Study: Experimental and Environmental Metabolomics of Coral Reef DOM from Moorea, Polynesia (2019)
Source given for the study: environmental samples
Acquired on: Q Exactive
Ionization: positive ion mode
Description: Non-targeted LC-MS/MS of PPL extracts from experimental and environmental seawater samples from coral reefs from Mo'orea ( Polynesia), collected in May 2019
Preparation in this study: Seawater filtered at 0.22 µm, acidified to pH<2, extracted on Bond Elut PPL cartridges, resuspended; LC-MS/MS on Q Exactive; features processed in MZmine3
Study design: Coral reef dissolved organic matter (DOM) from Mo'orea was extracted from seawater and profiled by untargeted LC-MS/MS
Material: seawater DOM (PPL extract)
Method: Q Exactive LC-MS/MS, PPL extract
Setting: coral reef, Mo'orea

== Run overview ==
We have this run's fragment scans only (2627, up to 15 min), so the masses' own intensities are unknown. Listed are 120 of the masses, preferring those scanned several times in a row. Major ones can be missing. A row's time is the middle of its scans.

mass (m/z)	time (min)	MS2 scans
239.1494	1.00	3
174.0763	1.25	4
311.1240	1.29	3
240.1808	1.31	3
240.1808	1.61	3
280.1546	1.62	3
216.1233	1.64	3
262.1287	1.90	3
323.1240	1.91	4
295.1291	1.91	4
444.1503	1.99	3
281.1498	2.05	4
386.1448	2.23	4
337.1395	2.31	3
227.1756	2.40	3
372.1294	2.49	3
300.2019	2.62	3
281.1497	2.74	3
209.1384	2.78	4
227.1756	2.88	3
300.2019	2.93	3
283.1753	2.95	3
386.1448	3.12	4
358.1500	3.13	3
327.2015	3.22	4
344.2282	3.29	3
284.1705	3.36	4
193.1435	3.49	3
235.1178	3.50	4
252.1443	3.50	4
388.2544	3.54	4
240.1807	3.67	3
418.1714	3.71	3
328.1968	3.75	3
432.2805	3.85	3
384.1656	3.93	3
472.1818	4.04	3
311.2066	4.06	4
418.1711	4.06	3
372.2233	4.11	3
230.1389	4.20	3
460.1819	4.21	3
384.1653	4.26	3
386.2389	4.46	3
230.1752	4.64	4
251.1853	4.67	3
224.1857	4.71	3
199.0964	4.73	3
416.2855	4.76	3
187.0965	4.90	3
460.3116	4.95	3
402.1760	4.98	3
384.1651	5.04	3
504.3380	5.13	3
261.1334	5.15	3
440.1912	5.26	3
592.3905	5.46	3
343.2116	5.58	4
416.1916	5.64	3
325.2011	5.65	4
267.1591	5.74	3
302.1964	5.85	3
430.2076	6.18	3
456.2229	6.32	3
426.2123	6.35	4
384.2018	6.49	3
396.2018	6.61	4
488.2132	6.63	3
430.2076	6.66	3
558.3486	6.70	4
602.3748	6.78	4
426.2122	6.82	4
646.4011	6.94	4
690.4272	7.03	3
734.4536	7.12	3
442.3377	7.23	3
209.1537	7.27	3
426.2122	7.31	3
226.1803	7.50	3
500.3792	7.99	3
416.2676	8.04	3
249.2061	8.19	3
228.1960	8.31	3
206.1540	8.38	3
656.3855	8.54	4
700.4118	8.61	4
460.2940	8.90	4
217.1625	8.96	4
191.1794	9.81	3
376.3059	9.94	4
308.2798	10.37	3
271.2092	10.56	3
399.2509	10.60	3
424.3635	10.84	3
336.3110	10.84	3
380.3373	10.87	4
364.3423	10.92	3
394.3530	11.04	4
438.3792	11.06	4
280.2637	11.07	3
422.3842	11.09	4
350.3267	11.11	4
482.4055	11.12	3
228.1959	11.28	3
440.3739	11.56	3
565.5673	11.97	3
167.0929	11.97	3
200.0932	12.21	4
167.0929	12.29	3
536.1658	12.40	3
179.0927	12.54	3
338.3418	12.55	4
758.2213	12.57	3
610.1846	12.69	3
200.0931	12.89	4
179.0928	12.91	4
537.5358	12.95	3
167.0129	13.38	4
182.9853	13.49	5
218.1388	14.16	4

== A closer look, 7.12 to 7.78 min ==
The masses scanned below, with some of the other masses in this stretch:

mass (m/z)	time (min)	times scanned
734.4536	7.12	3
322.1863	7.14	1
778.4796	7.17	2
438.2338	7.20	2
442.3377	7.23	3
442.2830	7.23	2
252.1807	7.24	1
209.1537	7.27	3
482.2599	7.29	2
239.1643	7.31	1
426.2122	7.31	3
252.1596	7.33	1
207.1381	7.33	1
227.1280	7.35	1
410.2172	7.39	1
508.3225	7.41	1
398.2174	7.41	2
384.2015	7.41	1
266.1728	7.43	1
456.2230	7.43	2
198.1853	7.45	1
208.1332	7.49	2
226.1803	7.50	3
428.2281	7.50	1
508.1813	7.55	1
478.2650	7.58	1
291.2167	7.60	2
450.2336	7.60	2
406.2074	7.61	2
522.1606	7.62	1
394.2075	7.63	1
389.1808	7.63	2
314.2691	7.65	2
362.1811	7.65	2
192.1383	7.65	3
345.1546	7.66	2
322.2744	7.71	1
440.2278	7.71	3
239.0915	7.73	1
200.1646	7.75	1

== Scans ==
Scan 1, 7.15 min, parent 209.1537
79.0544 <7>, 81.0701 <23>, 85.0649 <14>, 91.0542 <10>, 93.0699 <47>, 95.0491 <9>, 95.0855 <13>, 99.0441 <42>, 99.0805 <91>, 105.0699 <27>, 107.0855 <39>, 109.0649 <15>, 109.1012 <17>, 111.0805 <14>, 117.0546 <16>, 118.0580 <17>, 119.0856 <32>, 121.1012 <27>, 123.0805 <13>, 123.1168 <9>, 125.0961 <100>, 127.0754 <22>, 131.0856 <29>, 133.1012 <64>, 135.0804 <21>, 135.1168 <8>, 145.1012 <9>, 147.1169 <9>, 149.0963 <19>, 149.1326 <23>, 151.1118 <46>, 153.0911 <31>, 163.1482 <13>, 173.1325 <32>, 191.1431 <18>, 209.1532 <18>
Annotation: Fragments: 151.1118 C10H15O+, 133.1012 C10H13+, 125.0961 C8H13O+, 99.0805 C6H11O+, 99.0441 C5H7O2+, 93.0699 C7H9+. The ion is C13H21O2+. Confidence 1.00.

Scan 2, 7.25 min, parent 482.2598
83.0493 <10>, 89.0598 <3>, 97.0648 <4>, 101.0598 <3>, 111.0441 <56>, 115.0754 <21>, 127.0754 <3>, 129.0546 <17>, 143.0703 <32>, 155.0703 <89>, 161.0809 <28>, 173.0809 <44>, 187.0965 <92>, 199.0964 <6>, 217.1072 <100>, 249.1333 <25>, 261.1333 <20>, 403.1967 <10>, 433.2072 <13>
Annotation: Likely formula C21H36O11 ([M+NH4]+, ion C21H40NO11+). Confidence 0.95.

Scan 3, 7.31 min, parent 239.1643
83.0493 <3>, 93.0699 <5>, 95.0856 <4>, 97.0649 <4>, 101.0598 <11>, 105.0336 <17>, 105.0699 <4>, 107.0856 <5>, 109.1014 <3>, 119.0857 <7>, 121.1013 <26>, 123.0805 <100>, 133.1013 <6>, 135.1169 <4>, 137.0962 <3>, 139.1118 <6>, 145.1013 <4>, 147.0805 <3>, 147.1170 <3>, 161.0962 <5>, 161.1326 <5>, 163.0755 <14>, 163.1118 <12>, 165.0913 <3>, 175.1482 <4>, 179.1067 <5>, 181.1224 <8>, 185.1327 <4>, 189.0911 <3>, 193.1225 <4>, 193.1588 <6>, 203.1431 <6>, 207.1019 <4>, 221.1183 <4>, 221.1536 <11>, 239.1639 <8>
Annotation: Assigned product ions: 123.0805 C8H11O+, 121.1013 C9H13+. The ion is C14H23O3+. Confidence 1.00.

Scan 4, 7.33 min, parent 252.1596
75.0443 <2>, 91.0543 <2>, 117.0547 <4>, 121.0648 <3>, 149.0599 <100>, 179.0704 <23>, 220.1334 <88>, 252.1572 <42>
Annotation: Fragments: 220.1334 C13H18NO2+, 179.0704 C10H11O3+, 149.0599 C9H9O2+. Likely formula C14H21NO3 ([M+H]+, ion C14H22NO3+). Confidence 1.00. Class: Benzene and substituted derivatives.
Candidates for C14H21NO3 [M+H]+, with the chance of each:
- CCN(CC)C(=O)c1cccc(C(OC)OC)c1 (in silico), p=14%
- N,N-diethyl-4-methoxy-3-(methoxymethyl)benzamide, CCN(CC)C(=O)c1ccc(OC)c(COC)c1, p=4%
- none of these, p=82%

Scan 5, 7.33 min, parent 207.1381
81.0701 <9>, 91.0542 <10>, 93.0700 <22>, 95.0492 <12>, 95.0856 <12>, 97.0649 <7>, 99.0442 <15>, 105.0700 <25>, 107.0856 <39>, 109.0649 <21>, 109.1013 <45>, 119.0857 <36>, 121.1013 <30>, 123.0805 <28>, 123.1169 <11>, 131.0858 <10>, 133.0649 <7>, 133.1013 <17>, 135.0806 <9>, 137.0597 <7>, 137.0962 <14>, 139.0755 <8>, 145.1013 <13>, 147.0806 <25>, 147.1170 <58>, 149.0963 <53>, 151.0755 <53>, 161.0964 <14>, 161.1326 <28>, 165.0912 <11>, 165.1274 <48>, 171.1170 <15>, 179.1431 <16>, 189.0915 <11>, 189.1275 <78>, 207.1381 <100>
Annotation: Assigned ions: 189.1275 C13H17O+, 165.1274 C11H17O+, 151.0755 C9H11O2+, 149.0963 C10H13O+, 147.1170 C11H15+, 109.1013 C8H13+. Likely formula C13H18O2 ([M+H]+, ion C13H19O2+). Confidence 0.78.
Candidates for C13H18O2 [M+H]+, with the chance of each:
- 4-Oxo-b-ionone, CC(=O)C=CC1=C(C)C(=O)CCC1(C)C, p=7%
- CC1=CCC2(O1)C(C)=CC(=O)CC2(C)C, p=6%
- 3,5,5-trimethyl-4-[(E)-3-oxobut-1-enyl]cyclohex-3-en-1-one, CC(=O)C=CC1=C(C)CC(=O)CC1(C)C, p=5%
- none of these, p=82%

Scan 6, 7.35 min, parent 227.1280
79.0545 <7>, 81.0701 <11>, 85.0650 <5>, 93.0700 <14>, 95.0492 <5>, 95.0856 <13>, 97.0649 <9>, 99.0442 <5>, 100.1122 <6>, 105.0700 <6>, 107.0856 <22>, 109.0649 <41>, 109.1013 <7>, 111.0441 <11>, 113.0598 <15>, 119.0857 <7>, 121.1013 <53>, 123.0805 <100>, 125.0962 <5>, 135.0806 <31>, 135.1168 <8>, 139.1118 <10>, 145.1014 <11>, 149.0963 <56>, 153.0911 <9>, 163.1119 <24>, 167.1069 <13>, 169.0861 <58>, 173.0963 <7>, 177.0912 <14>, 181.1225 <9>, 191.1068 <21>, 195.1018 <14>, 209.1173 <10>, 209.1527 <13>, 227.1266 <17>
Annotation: Fragments: 169.0861 C9H13O3+, 149.0963 C10H13O+, 135.0806 C9H11O+, 123.0805 C8H11O+, 121.1013 C9H13+, 109.0649 C7H9O+. The ion is C12H19O4+. Confidence 1.00.

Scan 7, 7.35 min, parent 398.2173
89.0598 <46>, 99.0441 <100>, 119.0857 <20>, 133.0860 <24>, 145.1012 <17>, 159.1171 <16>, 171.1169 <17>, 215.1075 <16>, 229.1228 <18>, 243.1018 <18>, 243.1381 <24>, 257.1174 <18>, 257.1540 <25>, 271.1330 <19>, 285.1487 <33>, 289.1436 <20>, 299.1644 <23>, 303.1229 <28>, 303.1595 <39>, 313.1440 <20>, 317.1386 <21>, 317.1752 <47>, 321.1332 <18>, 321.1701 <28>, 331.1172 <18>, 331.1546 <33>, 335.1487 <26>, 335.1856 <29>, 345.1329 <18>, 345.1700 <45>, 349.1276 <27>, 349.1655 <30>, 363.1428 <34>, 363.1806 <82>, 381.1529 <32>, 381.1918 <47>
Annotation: Assigned product ions: 381.1918 C20H29O7+, 363.1806 C20H27O6+, 317.1752 C19H25O4+, 99.0441 C5H7O2+. Likely formula C20H28O7 ([M+NH4]+, ion C20H32NO7+). Confidence 0.97.

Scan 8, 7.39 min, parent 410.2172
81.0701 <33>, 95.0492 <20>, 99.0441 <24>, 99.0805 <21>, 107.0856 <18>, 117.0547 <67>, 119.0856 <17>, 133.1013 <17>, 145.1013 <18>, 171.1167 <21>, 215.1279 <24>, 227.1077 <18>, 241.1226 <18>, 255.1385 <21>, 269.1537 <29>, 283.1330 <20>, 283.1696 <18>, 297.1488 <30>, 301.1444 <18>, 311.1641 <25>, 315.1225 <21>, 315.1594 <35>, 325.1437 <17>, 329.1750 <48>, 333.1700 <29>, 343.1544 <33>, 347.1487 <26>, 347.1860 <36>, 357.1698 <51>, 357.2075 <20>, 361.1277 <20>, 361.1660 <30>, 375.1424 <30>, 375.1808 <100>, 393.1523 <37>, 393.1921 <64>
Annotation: Assigned product ions: 393.1921 C21H29O7+, 375.1808 C21H27O6+, 357.1698 C21H25O5+, 117.0547 C5H9O3+. Likely formula C21H28O7 ([M+NH4]+, ion C21H32NO7+). Confidence 0.95.

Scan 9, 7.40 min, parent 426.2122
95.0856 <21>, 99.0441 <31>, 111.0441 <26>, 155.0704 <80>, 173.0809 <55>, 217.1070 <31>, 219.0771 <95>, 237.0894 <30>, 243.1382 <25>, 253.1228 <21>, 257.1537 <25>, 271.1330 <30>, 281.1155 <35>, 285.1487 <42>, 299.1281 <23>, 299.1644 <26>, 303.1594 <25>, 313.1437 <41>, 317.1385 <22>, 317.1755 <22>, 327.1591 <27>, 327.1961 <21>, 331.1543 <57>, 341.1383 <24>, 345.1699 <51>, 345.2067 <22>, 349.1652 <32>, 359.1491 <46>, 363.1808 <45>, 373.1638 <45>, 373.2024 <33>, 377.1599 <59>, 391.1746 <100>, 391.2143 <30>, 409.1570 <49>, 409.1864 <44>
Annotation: Assigned ions: 391.1746 C21H27O7+, 155.0704 C8H11O3+. Likely formula C21H28O8 ([M+NH4]+, ion C21H32NO8+). Confidence 0.98.

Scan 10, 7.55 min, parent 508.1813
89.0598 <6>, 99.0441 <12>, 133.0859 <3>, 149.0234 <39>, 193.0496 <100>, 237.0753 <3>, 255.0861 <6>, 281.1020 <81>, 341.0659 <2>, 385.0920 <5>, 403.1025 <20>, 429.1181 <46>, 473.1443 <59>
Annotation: Mass differences fit H2O + NH3 to 473.1443. Assigned ions: 473.1443 C24H25O10+, 429.1181 C22H21O9+, 403.1025 C20H19O9+, 281.1020 C14H17O6+, 193.0496 C10H9O4+, 149.0234 C8H5O3+. [M+NH4]+ of C24H26O11; a weak lead is O=C(OCCO)c1ccc(C(=O)OCCOC(=O)c2ccc(C(=O)OCCOCCO)cc2)cc1 or something close to it. Confidence 0.51.
Candidates for C24H26O11 [M+NH4]+, with the chance of each:
- O=C(OCCO)c1ccc(C(=O)OCCOC(=O)c2ccc(C(=O)OCCOCCO)cc2)cc1, p=14%
- none of these, p=86%

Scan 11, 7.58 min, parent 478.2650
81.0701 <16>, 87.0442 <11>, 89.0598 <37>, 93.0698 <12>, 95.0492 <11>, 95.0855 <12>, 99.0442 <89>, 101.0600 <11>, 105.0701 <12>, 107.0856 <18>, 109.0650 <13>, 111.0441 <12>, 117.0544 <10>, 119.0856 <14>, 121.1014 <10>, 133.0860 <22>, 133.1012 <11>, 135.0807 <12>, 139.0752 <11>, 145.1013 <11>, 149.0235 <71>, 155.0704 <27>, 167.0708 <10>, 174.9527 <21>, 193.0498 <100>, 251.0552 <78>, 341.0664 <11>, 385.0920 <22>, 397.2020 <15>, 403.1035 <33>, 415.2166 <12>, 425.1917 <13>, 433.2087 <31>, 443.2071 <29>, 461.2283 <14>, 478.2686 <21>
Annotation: Likely formula C22H36O10 ([M+NH4]+, ion C22H40NO10+). A better scan would help confirm this. Confidence 0.78.

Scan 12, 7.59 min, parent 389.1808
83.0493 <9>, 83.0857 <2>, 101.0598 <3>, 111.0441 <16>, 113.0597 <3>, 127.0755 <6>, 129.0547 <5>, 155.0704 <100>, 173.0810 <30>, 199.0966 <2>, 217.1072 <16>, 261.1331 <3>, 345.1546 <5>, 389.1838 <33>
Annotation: Fragments: 173.0810 C8H13O4+, 155.0704 C8H11O3+. [M+H]+ of C18H28O9; a weak lead is 1,4,7,14,17-pentaoxacyclotricosane-8,13,18,23-tetrone, O=C1CCCCC(=O)OCCOC(=O)CCCCC(=O)OCCOCCO1 or something close to it. Confidence 0.51. Class: Carboxylic acids and derivatives.
Candidates, with the chance of each:
- 1,4,7,14,17-pentaoxacyclotricosane-8,13,18,23-tetrone, O=C1CCCCC(=O)OCCOC(=O)CCCCC(=O)OCCOCCO1 as [M+H]+, p=11%
- O=C(CCCCC(=O)OCCOC(=O)CCCCC(=O)OCCO)OCCO as [M+H-H2O]+, p=5%
- O=C(O)CCCCC(=O)OCCOCCOCCOC(=O)CCCCC(=O)O as [M+H-H2O]+, p=4%
- none of these, p=80%

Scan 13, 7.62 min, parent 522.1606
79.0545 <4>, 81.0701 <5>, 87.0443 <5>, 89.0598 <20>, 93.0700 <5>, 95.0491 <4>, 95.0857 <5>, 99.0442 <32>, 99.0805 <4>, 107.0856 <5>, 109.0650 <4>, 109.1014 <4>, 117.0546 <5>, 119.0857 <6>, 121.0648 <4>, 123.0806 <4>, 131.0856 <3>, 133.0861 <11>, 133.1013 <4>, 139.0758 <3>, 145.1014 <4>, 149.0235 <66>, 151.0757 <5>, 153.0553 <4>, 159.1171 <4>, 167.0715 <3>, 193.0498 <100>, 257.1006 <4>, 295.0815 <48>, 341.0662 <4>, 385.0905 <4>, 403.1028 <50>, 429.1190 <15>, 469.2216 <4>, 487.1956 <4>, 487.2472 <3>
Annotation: Fragments: 403.1028 C20H19O9+, 295.0815 C14H15O7+, 193.0498 C10H9O4+, 149.0235 C8H5O3+. Likely formula C24H24O12 ([M+NH4]+, ion C24H28NO12+). Confidence 0.99.

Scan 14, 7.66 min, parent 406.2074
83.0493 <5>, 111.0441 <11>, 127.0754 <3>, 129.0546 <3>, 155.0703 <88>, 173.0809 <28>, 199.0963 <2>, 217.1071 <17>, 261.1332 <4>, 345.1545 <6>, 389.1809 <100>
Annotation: Comes out with scan 12, and together they fit one molecule, C18H28O9, as [M+H]+ there and [M+NH4]+ here. Mass differences fit NH3 to 389.1809. Assigned product ions: 389.1809 C18H29O9+, 173.0809 C8H13O4+, 155.0703 C8H11O3+. [M+NH4]+ of C18H28O9; best candidate, uncertain: 1,4,7,14,17-pentaoxacyclotricosane-8,13,18,23-tetrone, O=C1CCCCC(=O)OCCOC(=O)CCCCC(=O)OCCOCCO1. Confidence 0.64. Class: Carboxylic acids and derivatives.
Candidates for C18H28O9 [M+NH4]+, with the chance of each:
- 1,4,7,14,17-pentaoxacyclotricosane-8,13,18,23-tetrone, O=C1CCCCC(=O)OCCOC(=O)CCCCC(=O)OCCOCCO1, p=64%
- none of these, p=36%

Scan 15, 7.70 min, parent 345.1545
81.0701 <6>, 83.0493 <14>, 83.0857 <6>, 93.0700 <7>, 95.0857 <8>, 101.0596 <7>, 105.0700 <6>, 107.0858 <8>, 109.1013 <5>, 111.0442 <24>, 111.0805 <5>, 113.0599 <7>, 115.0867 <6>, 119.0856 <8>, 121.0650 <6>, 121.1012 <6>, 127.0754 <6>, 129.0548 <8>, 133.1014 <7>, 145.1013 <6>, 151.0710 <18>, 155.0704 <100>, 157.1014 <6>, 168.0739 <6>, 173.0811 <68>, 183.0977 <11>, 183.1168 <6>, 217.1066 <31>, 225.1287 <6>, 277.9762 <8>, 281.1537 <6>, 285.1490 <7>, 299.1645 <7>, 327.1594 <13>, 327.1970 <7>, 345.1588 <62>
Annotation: The ion at 173.0811 would be the monomer if this is a proton-bound dimer. Candidate ion formulas, none certain: C16H25O8+, score 0.62. If right, neutral C16H24O8, [M+H]+. Under C16H25O8+: assigned product ions: 217.1066 C10H17O5+, 173.0811 C8H13O4+, 155.0704 C8H11O3+, 129.0548 C6H9O3+, 111.0442 C6H7O2+, 83.0493 C5H7O+. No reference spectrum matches.

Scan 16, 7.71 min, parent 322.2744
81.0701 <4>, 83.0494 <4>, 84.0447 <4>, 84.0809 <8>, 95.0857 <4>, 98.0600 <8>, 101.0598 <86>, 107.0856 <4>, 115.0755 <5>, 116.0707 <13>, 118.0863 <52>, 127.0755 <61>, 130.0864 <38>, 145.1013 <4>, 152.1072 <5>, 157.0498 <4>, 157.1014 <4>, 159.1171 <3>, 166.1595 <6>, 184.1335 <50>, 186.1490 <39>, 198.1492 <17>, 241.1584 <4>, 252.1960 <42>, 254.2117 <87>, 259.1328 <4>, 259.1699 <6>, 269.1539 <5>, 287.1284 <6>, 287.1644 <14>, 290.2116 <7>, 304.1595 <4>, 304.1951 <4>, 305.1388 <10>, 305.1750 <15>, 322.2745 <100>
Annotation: Mass differences fit C5H8 to 254.2117. Fragments: 254.2117 C15H28NO2+, 101.0598 C5H9O2+. Likely formula C20H35NO2 ([M+H]+, ion C20H36NO2+). Confidence 0.87.

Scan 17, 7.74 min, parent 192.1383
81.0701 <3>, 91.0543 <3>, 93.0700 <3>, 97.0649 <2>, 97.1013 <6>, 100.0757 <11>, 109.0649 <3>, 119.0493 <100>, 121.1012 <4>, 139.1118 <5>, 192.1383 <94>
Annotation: Peaks explained: 119.0493 C8H7O+, 100.0757 C5H10NO+. [M+H]+ of C12H17NO; best candidate, uncertain: DEET, CCN(CC)C(=O)c1cccc(C)c1. Confidence 0.58. Class: Benzene and substituted derivatives.
Candidates for C12H17NO [M+H]+, with the chance of each:
- DEET, CCN(CC)C(=O)c1cccc(C)c1, p=58%
- N,N-diethyl-4-methylbenzamide, CCN(CC)C(=O)c1ccc(C)cc1, p=6%
- N,N-diethyl-2-methylbenzamide, CCN(CC)C(=O)c1ccccc1C, p=4%
- none of these, p=32%

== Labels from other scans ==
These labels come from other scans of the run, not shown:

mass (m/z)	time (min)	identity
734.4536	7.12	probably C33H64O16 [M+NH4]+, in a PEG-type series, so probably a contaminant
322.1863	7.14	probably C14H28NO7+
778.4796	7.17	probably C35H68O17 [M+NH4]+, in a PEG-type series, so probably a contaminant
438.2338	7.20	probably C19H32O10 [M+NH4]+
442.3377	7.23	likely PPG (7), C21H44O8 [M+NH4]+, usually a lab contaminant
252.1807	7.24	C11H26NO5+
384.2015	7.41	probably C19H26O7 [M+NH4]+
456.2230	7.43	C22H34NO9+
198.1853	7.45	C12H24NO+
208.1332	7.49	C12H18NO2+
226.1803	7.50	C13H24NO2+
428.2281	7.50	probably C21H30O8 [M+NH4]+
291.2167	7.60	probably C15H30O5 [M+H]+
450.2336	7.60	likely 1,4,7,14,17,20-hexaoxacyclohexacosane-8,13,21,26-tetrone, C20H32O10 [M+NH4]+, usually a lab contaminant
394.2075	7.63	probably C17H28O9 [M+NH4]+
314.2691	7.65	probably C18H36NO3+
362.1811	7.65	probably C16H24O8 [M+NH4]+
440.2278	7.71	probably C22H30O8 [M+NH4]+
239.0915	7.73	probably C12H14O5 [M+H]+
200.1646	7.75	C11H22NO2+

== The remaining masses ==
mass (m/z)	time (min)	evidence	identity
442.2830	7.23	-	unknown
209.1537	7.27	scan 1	C13H21O2+
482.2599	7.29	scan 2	probably C21H36O11 [M+NH4]+
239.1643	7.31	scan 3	C14H23O3+
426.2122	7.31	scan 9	probably C21H28O8 [M+NH4]+
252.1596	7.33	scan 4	probably C14H21NO3 [M+H]+
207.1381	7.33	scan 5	probably C13H18O2 [M+H]+
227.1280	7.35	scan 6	C12H19O4+
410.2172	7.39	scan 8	probably C21H28O7 [M+NH4]+
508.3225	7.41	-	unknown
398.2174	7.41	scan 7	probably C20H28O7 [M+NH4]+
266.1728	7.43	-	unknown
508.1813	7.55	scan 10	tentatively O=C(OCCO)c1ccc(C(=O)OCCOC(=O)c2ccc(C(=O)OCCOCCO)cc2)cc1 or an isomer, C24H26O11 [M+NH4]+, usually a lab contaminant
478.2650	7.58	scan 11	probably C22H36O10 [M+NH4]+
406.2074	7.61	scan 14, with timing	probably [M+NH4]+ of the molecule that gives 389.1808 (C18H28O9), usually a lab contaminant
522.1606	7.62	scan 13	probably C24H24O12 [M+NH4]+
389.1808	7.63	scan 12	tentatively 1,4,7,14,17-pentaoxacyclotricosane-8,13,18,23-tetrone or an isomer, C18H28O9 [M+H]+, usually a lab contaminant
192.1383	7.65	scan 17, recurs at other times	tentatively DEET, C12H17NO [M+H]+ (perhaps background, or a peak's tail)
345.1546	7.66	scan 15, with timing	probably [M+H]+ of the molecule that gives 362.1811 (C16H24O8)
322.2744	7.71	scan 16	probably C20H35NO2 [M+H]+

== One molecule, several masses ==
- At 7.63 min, 2 masses probably come from one molecule, tentatively 1,4,7,14,17-pentaoxacyclotricosane-8,13,18,23-tetrone or an isomer (C18H28O9), usually a lab contaminant: 389.1808 [M+H]+ and 406.2074 [M+NH4]+.
- At 7.65 min, 2 masses probably come from one molecule, C16H24O8: 362.1811 [M+NH4]+ and 345.1546 [M+H]+.